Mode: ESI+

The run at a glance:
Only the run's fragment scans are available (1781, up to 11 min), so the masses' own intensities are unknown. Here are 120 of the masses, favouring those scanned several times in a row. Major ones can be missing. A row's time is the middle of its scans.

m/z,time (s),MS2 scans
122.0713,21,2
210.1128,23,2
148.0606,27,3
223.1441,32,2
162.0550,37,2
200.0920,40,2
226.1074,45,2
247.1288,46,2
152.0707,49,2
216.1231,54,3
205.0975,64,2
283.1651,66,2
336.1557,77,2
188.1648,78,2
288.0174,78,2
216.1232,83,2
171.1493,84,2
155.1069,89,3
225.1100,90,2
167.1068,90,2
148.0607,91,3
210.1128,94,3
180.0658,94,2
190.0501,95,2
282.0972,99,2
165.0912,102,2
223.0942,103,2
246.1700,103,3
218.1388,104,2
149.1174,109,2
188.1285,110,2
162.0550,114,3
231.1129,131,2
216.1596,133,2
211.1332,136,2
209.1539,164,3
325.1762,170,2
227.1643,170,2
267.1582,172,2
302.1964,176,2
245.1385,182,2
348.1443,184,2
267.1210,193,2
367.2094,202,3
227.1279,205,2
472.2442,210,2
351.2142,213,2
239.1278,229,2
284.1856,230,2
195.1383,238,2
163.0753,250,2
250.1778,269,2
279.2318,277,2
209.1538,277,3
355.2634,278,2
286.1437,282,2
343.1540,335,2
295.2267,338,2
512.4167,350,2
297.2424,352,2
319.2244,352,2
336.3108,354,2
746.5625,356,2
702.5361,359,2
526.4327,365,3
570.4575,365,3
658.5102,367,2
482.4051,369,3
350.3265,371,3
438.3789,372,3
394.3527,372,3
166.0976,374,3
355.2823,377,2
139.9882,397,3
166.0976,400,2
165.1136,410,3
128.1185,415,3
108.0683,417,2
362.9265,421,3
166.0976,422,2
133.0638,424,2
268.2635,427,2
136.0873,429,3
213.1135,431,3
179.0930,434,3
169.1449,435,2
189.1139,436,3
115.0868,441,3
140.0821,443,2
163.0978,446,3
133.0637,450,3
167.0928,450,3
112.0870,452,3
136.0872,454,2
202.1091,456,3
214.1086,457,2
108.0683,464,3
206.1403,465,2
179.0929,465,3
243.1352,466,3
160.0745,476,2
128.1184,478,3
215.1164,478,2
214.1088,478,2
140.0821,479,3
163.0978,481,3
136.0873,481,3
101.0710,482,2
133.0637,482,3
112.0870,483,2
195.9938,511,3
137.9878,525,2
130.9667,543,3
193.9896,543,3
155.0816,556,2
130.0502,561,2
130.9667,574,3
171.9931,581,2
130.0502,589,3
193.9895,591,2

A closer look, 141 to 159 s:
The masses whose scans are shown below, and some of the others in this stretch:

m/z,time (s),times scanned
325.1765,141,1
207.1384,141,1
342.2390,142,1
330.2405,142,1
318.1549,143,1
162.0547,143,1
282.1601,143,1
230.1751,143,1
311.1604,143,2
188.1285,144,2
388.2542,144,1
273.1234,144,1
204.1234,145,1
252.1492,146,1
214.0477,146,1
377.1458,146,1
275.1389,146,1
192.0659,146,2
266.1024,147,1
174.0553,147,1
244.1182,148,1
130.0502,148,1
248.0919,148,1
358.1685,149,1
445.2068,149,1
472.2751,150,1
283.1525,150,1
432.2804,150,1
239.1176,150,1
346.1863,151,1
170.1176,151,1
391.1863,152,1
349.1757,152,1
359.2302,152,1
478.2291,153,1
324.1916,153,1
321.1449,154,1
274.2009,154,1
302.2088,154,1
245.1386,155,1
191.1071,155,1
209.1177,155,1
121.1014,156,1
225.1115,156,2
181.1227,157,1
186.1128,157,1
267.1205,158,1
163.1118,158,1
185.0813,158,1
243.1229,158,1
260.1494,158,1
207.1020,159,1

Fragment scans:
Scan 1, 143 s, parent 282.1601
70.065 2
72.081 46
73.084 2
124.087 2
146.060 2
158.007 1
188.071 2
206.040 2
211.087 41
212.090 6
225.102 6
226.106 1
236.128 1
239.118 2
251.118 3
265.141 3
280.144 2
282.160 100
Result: C17H19N3O, seen as [M+H]+. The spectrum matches 8-Hydroxy Mirtazapine, c12ccccc1Cc1cc(O)cnc1N1CCN(C)CC21 (MSI level 2).
Peak formulas, by exact mass:
72.081 C4H10N+
211.087 C13H11N2O+ (loss of C4H9N)
225.102 C14H13N2O+ (loss of C3H7N)
239.118 C15H15N2O+ (loss of C2H5N)
251.118 C16H15N2O+ (loss of CH5N)
282.160 C17H20N3O+ (precursor)

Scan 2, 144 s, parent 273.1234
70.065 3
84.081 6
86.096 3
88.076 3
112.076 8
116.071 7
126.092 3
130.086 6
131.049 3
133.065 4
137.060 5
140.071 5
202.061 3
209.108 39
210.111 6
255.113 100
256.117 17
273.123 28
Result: Likely formula C15H16N2O3 ([M+H]+, ion C15H17N2O3+).
Peak formulas, by exact mass:
84.081 C5H10N+
112.076 C6H10NO+
116.071 C5H10NO2+
130.086 C6H12NO2+
137.060 C8H9O2+
140.071 C7H10NO2+
209.108 C14H13N2+ (loss of CH2O2 + H2O)
255.113 C15H15N2O2+ (loss of H2O)
273.123 C15H17N2O3+ (precursor)

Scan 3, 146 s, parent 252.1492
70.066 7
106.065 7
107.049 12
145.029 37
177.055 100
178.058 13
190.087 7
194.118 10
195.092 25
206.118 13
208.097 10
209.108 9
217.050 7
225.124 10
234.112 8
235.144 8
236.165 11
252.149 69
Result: Composition C16H18N3+; not identified further. This scan alone may not settle the call. Much of the strong signal is not assigned to this ion.

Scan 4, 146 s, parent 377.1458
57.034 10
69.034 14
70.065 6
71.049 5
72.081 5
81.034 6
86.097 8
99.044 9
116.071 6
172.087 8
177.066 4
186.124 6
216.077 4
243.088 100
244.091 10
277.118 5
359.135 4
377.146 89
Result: [M+H]+ of C17H20N4O6. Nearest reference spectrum Riboflavin, Cc1cc2nc3c(=O)[nH]c(=O)nc-3n(CC(O)C(O)C(O)CO)c2cc1C; the fit is partial, so an isomer is as likely.
Peak formulas, by exact mass:
57.034 C3H5O+
69.034 C4H5O+
71.049 C4H7O+
81.034 C5H5O+
99.044 C5H7O2+
172.087 C10H10N3+
216.077 C11H10N3O2+
243.088 C12H11N4O2+
359.135 C17H19N4O5+ (loss of H2O)
377.146 C17H21N4O6+ (precursor)

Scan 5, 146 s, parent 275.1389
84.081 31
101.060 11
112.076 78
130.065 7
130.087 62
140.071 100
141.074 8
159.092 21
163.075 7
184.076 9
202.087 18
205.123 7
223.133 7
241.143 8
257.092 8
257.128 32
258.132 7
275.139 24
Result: Likely formula C15H18N2O3 ([M+H]+, ion C15H19N2O3+).
Peak formulas, by exact mass:
84.081 C5H10N+
101.060 C5H9O2+
112.076 C6H10NO+
130.065 C9H8N+
130.087 C6H12NO2+
140.071 C7H10NO2+
159.092 C10H11N2+
163.075 C10H11O2+
184.076 C12H10NO+ (loss of C3H9NO2)
202.087 C12H12NO2+ (loss of C3H7NO)
205.123 C13H17O2+ (loss of C2H2N2O)
257.128 C15H17N2O2+ (loss of H2O)
275.139 C15H19N2O3+ (precursor)
Possible structures for C15H18N2O3 [M+H]+ (probability):
O=C(O)CCCCNCC(=O)c1c[nH]c2ccccc12 (in silico): 0.10
something else: 0.90

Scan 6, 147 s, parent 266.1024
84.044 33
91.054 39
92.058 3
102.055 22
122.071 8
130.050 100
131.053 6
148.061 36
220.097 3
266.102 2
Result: N-Phenylacetylglutamic acid, C13H15NO5, [M+H]+, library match (level 2). SMILES O=C(O)CCC(NC(=O)Cc1ccccc1)C(=O)O A positional isomer or stereoisomer could give the same spectrum.
Peak formulas, by exact mass:
84.044 C4H6NO+
91.054 C7H7+ benzyl/tropylium
102.055 C4H8NO2+
130.050 C5H8NO3+
148.061 C5H10NO4+
220.097 C12H14NO3+ (loss of CH2O2)
266.102 C13H16NO5+ (precursor)

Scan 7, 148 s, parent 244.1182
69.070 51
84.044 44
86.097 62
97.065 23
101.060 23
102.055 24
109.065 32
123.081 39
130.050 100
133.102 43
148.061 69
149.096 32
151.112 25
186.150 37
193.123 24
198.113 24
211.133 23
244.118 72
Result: Likely formula C11H17NO5 ([M+H]+, ion C11H18NO5+).
Peak formulas, by exact mass:
69.070 C5H9+
84.044 C4H6NO+
86.097 C5H12N+
97.065 C6H9O+
101.060 C5H9O2+
102.055 C4H8NO2+
109.065 C7H9O+
123.081 C8H11O+
130.050 C5H8NO3+
133.102 C10H13+
148.061 C5H10NO4+ (loss of C6H8O)
149.096 C10H13O+ (loss of CH5NO4)
151.112 C10H15O+ (loss of CH3NO4)
198.113 C10H16NO3+ (loss of CH2O2)
244.118 C11H18NO5+ (precursor)
Possible structures for C11H17NO5 [M+H]+ (probability):
2-(hex-2-enoylamino)pentanedioic acid, CCCC=CC(=O)NC(CCC(=O)O)C(=O)O (in silico): 0.13
2-[[(E)-4-methylpent-2-enoyl]amino]pentanedioic acid, CC(C)C=CC(=O)NC(CCC(=O)O)C(=O)O: 0.05
something else: 0.82

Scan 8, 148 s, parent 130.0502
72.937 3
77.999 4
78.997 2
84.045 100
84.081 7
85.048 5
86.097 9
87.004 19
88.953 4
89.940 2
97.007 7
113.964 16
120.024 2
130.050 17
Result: Composition C5H8NO3+; not identified further.
Peak formulas, by exact mass:
84.045 C4H6NO+ (loss of CH2O2)
130.050 C5H8NO3+ (precursor)

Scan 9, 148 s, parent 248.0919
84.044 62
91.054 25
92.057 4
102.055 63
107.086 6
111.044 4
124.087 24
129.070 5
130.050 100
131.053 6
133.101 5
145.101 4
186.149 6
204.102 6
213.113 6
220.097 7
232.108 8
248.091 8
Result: Appears at about the same time as scan 6, and the two masses fit one molecule, C13H15NO5, as [M+H]+ there and [M+H-H2O]+ here. [M+H-H2O]+ of C13H15NO5; best candidate, uncertain: N-Phenylacetylglutamic acid, O=C(O)CCC(NC(=O)Cc1ccccc1)C(=O)O. Class: Carboxylic acids and derivatives.
Peak formulas, by exact mass:
84.044 C4H6NO+
91.054 C7H7+
102.055 C4H8NO2+
107.086 C8H11+
111.044 C6H7O2+
129.070 C10H9+
130.050 C5H8NO3+
133.101 C10H13+
145.101 C11H13+
204.102 C12H14NO2+ (loss of CO2)
220.097 C12H14NO3+ (loss of CO)
248.091 C13H14NO4+ (precursor)
Possible structures for C13H15NO5 [M+H-H2O]+ (probability):
N-Phenylacetylglutamic acid, O=C(O)CCC(NC(=O)Cc1ccccc1)C(=O)O: 0.65
2-(2-Phenylacetoxy)propionylglycine, CCC(=O)NC(OC(=O)Cc1ccccc1)C(=O)O: 0.03
something else: 0.32

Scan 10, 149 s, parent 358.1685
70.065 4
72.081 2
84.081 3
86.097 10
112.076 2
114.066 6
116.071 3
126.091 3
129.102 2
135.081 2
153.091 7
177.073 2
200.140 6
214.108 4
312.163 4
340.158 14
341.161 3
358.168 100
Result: Precursor loses H2O to 340.158, CH2O2 to 312.163. Small ions: 135.081 C9H11O+, 129.102 C6H13N2O+, 126.091 C7H12NO+, 116.071 C5H10NO2+, 114.066 C4H8N3O+, 112.076 C6H10NO+, 86.097 C5H12N+, 84.081 C5H10N+, 72.081 C4H10N+, 70.065 C4H8N+. Possible markers: 86.097 (leucine or isoleucine immonium), 84.081 (lysine or pipecolate immonium), 70.065 (proline immonium).

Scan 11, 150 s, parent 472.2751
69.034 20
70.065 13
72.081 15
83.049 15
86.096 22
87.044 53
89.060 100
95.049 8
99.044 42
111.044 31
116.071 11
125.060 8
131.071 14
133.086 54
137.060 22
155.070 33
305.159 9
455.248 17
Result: Composition C20H42NO11+; not identified further.
Peak formulas, by exact mass:
69.034 C4H5O+
83.049 C5H7O+
87.044 C4H7O2+
89.060 C4H9O2+
95.049 C6H7O+
99.044 C5H7O2+
111.044 C6H7O2+
125.060 C7H9O2+
131.071 C6H11O3+
133.086 C6H13O3+
137.060 C8H9O2+
155.070 C8H11O3+
455.248 C20H39O11+ (loss of NH3)

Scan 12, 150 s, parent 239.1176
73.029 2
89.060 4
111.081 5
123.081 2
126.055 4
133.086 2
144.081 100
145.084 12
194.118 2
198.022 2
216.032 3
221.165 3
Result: Best ion formula, uncertain: C15H15N2O+.
Peak formulas, by exact mass:
111.081 C7H11O+
144.081 C10H10N+ (loss of C5H5NO)
Possible structures for C15H14N2O [M+H]+ (probability):
O=c1ccccn1CCc1c[nH]c2ccccc12 (in silico): 0.11
1-[2-(1H-indol-3-yl)ethyl]pyrrole-2-carbaldehyde, O=Cc1cccn1CCc1c[nH]c2ccccc12: 0.05
something else: 0.84

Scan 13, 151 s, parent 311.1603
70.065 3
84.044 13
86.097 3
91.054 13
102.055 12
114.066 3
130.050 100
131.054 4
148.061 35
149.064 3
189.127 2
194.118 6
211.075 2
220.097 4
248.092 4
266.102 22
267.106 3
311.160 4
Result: Likely formula C15H19NO5 ([M+NH4]+, ion C15H23N2O5+).
Peak formulas, by exact mass:
84.044 C4H6NO+
91.054 C7H7+
102.055 C4H8NO2+
130.050 C5H8NO3+
148.061 C5H10NO4+
194.118 C11H16NO2+
248.092 C13H14NO4+
266.102 C13H16NO5+ (loss of C2H7N)
311.160 C15H23N2O5+ (precursor)
Possible structures for C15H19NO5 [M+NH4]+ (probability):
2-(2-phenylbutanoylamino)pentanedioic acid, CCC(C(=O)NC(CCC(=O)O)C(=O)O)c1ccccc1: 0.18
2-(4-phenylbutanoylamino)pentanedioic acid, O=C(O)CCC(NC(=O)CCCc1ccccc1)C(=O)O: 0.14
something else: 0.68

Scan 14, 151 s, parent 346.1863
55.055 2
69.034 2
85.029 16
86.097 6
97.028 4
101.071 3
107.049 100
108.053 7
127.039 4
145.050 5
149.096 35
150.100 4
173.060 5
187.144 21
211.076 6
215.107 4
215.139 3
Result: Composition C16H28NO7+; not identified further.
Peak formulas, by exact mass:
85.029 C4H5O2+
107.049 C7H7O+
145.050 C6H9O4+
149.096 C10H13O+
173.060 C11H9O2+
215.107 C14H15O2+

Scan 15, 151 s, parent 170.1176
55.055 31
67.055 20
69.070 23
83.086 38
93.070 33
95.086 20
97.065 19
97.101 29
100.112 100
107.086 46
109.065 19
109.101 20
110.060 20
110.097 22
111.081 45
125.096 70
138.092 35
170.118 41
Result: Composition C9H16NO2+; not identified further.
Peak formulas, by exact mass:
55.055 C4H7+
67.055 C5H7+
69.070 C5H9+
83.086 C6H11+ (loss of C3H5NO2)
93.070 C7H9+ (loss of C2H7NO2)
95.086 C7H11+ (loss of C2H5NO2)
97.065 C6H9O+ (loss of C3H7NO)
97.101 C7H13+ (loss of C2H3NO2)
100.112 C6H14N+ (loss of C3H2O2)
107.086 C8H11+ (loss of CH5NO2)
109.065 C7H9O+ (loss of C2H7NO)
109.101 C8H13+ (loss of CH3NO2)
110.060 C6H8NO+ (loss of C3H8O)
110.097 C7H12N+ (loss of C2H4O2)
111.081 C7H11O+ (loss of C2H5NO)
125.096 C8H13O+ (loss of CH3NO)
138.092 C8H12NO+ (loss of CH4O)
170.118 C9H16NO2+ (precursor)

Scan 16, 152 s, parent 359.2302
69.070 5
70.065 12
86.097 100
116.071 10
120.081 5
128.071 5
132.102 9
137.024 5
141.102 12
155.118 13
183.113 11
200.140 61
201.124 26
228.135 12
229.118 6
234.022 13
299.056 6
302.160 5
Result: Tentatively Asn-Leu-Ile, CCC(C)C(NC(=O)C(CC(C)C)NC(=O)C(N)CC(N)=O)C(=O)O or a related isomer (C16H30N4O5, [M+H]+).
Peak formulas, by exact mass:
69.070 C5H9+
70.065 C4H8N+
86.097 C5H12N+
116.071 C5H10NO2+
120.081 C8H10N+
128.071 C6H10NO2+
132.102 C6H14NO2+
137.024 C7H5O3+
141.102 C7H13N2O+
155.118 C8H15N2O+
183.113 C9H15N2O2+
200.140 C9H18N3O2+
201.124 C9H17N2O3+
228.135 C10H18N3O3+
229.118 C10H17N2O4+

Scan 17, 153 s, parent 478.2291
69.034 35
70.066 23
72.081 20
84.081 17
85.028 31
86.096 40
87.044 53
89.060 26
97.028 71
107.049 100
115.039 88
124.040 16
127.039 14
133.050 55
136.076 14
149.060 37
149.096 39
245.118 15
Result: Composition C21H36NO11+; not identified further.
Peak formulas, by exact mass:
69.034 C4H5O+
85.028 C4H5O2+
87.044 C4H7O2+
89.060 C4H9O2+
97.028 C5H5O2+
107.049 C7H7O+
115.039 C5H7O3+
127.039 C6H7O3+
133.050 C5H9O4+
149.060 C9H9O2+
149.096 C10H13O+
245.118 C15H17O3+

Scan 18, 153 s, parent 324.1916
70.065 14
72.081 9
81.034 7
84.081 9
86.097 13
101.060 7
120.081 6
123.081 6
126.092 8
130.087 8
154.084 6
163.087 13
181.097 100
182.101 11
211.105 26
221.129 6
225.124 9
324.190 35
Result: Best ion formula, uncertain: C16H26N3O4+. This scan alone may not settle the call.
Peak formulas, by exact mass:
70.065 C4H8N+
72.081 C4H10N+
81.034 C5H5O+
84.081 C5H10N+
86.097 C5H12N+
101.060 C5H9O2+
120.081 C8H10N+
123.081 C8H11O+
126.092 C7H12NO+
130.087 C6H12NO2+
163.087 C9H11N2O+
181.097 C9H13N2O2+
221.129 C12H17N2O2+
225.124 C11H17N2O3+ (loss of C5H9NO)
324.190 C16H26N3O4+ (precursor)

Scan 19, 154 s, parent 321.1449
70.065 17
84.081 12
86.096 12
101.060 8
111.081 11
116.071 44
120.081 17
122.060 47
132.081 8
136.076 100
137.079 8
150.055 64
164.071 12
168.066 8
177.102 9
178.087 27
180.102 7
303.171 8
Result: Best ion formula, uncertain: C16H21N2O5+. The call may need more than this one scan.
Peak formulas, by exact mass:
70.065 C4H8N+
84.081 C5H10N+
86.096 C5H12N+
101.060 C5H9O2+
111.081 C7H11O+
116.071 C5H10NO2+
120.081 C8H10N+
122.060 C7H8NO+
132.081 C9H10N+
136.076 C8H10NO+
150.055 C8H8NO2+
164.071 C9H10NO2+
168.066 C8H10NO3+
177.102 C10H13N2O+
178.087 C10H12NO2+
180.102 C10H14NO2+

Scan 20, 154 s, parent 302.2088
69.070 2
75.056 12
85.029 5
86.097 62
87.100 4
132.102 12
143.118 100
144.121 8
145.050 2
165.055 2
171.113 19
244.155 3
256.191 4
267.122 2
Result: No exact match. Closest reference: ValylIsoleucine, CCC(C)C(NC(=O)C(N)C(C)C)C(=O)O ([M+H]+ 231.1703), shifted by +71.0371 (+C3H5NO). 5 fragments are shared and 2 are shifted. That gives C14H27N3O4 ([M+H]+). Treat the relationship as a lead only.
Peak formulas, by exact mass:
86.097 C5H12N+
132.102 C6H14NO2+
143.118 C7H15N2O+

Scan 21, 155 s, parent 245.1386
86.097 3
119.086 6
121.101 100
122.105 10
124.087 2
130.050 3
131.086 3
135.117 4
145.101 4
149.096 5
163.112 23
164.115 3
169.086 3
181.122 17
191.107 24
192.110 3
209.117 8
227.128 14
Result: Likely formula C12H20O5 ([M+H]+, ion C12H21O5+).
Peak formulas, by exact mass:
119.086 C9H11+
121.101 C9H13+
135.117 C10H15+
145.101 C11H13+
149.096 C10H13O+
163.112 C11H15O+
181.122 C11H17O2+ (loss of CH2O2 + H2O)
191.107 C12H15O2+ (loss of 3 H2O)
209.117 C12H17O3+ (loss of 2 H2O)
227.128 C12H19O4+ (loss of H2O)

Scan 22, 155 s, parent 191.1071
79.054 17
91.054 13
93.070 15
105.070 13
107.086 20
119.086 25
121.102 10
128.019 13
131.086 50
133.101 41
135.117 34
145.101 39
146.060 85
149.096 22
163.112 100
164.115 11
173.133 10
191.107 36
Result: Composition C12H15O2+; not identified further.
Peak formulas, by exact mass:
79.054 C6H7+
91.054 C7H7+
93.070 C7H9+ (loss of C5H6O2)
105.070 C8H9+ (loss of C4H6O2)
107.086 C8H11+ (loss of C4H4O2)
119.086 C9H11+ (loss of C3H4O2)
121.102 C9H13+ (loss of C3H2O2)
131.086 C10H11+ (loss of C2H4O2)
133.101 C10H13+ (loss of C2H2O2)
135.117 C10H15+ (loss of C2O2)
145.101 C11H13+ (loss of CH2O2)
149.096 C10H13O+ (loss of C2H2O)
163.112 C11H15O+ (loss of CO)
191.107 C12H15O2+ (precursor)

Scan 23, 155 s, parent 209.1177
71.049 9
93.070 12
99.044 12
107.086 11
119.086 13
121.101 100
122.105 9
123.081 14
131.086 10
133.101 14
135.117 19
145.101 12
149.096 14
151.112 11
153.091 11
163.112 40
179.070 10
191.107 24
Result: Appears at about the same time as scan 21, and together they fit one molecule, C12H20O5, as [M+H]+ there and [M+H-2H2O]+ here. That would make the ion C12H17O3+.
Peak formulas, by exact mass:
71.049 C4H7O+
93.070 C7H9+
99.044 C5H7O2+
107.086 C8H11+
119.086 C9H11+ (loss of C3H6O3)
121.101 C9H13+ (loss of C3H4O3)
123.081 C8H11O+ (loss of C4H6O2)
131.086 C10H11+ (loss of C2H6O3)
133.101 C10H13+ (loss of C2H4O3)
135.117 C10H15+ (loss of C2H2O3)
145.101 C11H13+ (loss of CH2O2 + H2O)
149.096 C10H13O+ (loss of C2H4O2)
151.112 C10H15O+ (loss of C2H2O2)
153.091 C9H13O2+ (loss of C3H4O)
163.112 C11H15O+ (loss of CH2O2)
179.070 C10H11O3+ (loss of C2H6)
191.107 C12H15O2+ (loss of H2O)

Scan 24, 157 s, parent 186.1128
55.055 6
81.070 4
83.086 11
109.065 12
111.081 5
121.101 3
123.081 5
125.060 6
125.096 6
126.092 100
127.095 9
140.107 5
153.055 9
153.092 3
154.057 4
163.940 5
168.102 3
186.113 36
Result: Composition C9H16NO3+; not identified further.
Peak formulas, by exact mass:
55.055 C4H7+
81.070 C6H9+
83.086 C6H11+
109.065 C7H9O+ (loss of C2H7NO2)
111.081 C7H11O+ (loss of C2H5NO2)
123.081 C8H11O+ (loss of CH5NO2)
125.060 C7H9O2+ (loss of C2H7NO)
125.096 C8H13O+ (loss of CH3NO2)
126.092 C7H12NO+ (loss of C2H4O2)
140.107 C8H14NO+ (loss of CH2O2)
186.113 C9H16NO3+ (precursor)

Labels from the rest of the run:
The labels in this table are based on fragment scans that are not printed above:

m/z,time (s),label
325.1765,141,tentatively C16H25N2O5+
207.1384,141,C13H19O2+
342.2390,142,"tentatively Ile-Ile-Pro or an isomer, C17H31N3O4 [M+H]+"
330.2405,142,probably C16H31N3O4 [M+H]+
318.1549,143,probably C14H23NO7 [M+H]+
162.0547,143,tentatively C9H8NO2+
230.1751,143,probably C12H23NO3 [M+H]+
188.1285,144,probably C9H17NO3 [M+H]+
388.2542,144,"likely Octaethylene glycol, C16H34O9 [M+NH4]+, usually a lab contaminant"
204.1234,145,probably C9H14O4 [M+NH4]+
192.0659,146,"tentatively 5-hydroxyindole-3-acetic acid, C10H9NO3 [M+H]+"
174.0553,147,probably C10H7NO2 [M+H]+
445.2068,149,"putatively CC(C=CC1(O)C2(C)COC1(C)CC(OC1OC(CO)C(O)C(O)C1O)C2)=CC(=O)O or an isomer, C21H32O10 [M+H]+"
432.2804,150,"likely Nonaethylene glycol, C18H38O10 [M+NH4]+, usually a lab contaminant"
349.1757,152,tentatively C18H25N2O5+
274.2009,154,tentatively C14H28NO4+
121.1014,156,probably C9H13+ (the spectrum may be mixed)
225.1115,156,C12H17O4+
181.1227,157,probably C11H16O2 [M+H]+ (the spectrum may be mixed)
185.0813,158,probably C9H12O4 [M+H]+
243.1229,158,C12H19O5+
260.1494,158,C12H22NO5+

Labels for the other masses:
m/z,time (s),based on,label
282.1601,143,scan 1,"putatively 8-Hydroxy Mirtazapine, C17H19N3O [M+H]+"
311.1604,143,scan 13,probably C15H19NO5 [M+NH4]+
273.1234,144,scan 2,probably C15H16N2O3 [M+H]+
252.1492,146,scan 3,probably C16H18N3+ (the spectrum may be mixed)
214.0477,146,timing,probably [M+Na]+ of the molecule that gives 192.0659 (tentatively 5-hydroxyindole-3-acetic acid)
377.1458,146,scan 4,"tentatively Riboflavin or an isomer, C17H20N4O6 [M+H]+"
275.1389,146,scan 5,probably C15H18N2O3 [M+H]+
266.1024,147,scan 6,"putatively N-Phenylacetylglutamic acid, C13H15NO5 [M+H]+"
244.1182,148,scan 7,probably C11H17NO5 [M+H]+
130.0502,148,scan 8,C5H8NO3+
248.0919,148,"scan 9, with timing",probably [M+H-H2O]+ of the molecule that gives 266.1024 (putatively N-Phenylacetylglutamic acid)
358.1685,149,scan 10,unknown
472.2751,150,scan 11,"C20H42NO11+, in a PEG-type series, so probably a contaminant"
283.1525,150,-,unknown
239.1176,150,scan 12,tentatively C15H15N2O+
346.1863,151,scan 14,C16H28NO7+
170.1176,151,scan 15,C9H16NO2+
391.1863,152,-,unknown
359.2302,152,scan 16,"tentatively Asn-Leu-Ile or an isomer, C16H30N4O5 [M+H]+"
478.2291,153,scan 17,C21H36NO11+
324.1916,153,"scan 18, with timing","tentatively C16H26N3O4+, though it may just be [M+Na]+ of the molecule that gives 302.2088 (C14H27N3O4)"
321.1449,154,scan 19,tentatively C16H21N2O5+
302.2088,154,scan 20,probably C14H27N3O4 [M+H]+
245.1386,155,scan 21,probably C12H20O5 [M+H]+
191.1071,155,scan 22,C12H15O2+
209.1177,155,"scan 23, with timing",probably [M+H-2H2O]+ of the molecule that gives 245.1386 (C12H20O5)
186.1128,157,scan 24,C9H16NO3+
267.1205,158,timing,probably [M+Na]+ of the molecule that gives 245.1386 (C12H20O5)
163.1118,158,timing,probably [M+H-H2O]+ of the molecule that gives 181.1227 (C11H16O2)
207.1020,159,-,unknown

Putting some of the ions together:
- At 146 s, 2 masses probably come from one molecule, tentatively 5-hydroxyindole-3-acetic acid (C10H9NO3): 192.0659 [M+H]+ and 214.0477 [M+Na]+.
- At 147 s, 2 masses probably come from one molecule, putatively N-Phenylacetylglutamic acid (C13H15NO5): 266.1024 [M+H]+ and 248.0919 [M+H-H2O]+.
- At 155 s, 3 masses probably come from one molecule, C12H20O5: 245.1386 [M+H]+, 267.1205 [M+Na]+ and 209.1177 [M+H-2H2O]+.
- At 157 s, 2 masses probably come from one molecule, C11H16O2: 181.1227 [M+H]+ and 163.1118 [M+H-H2O]+.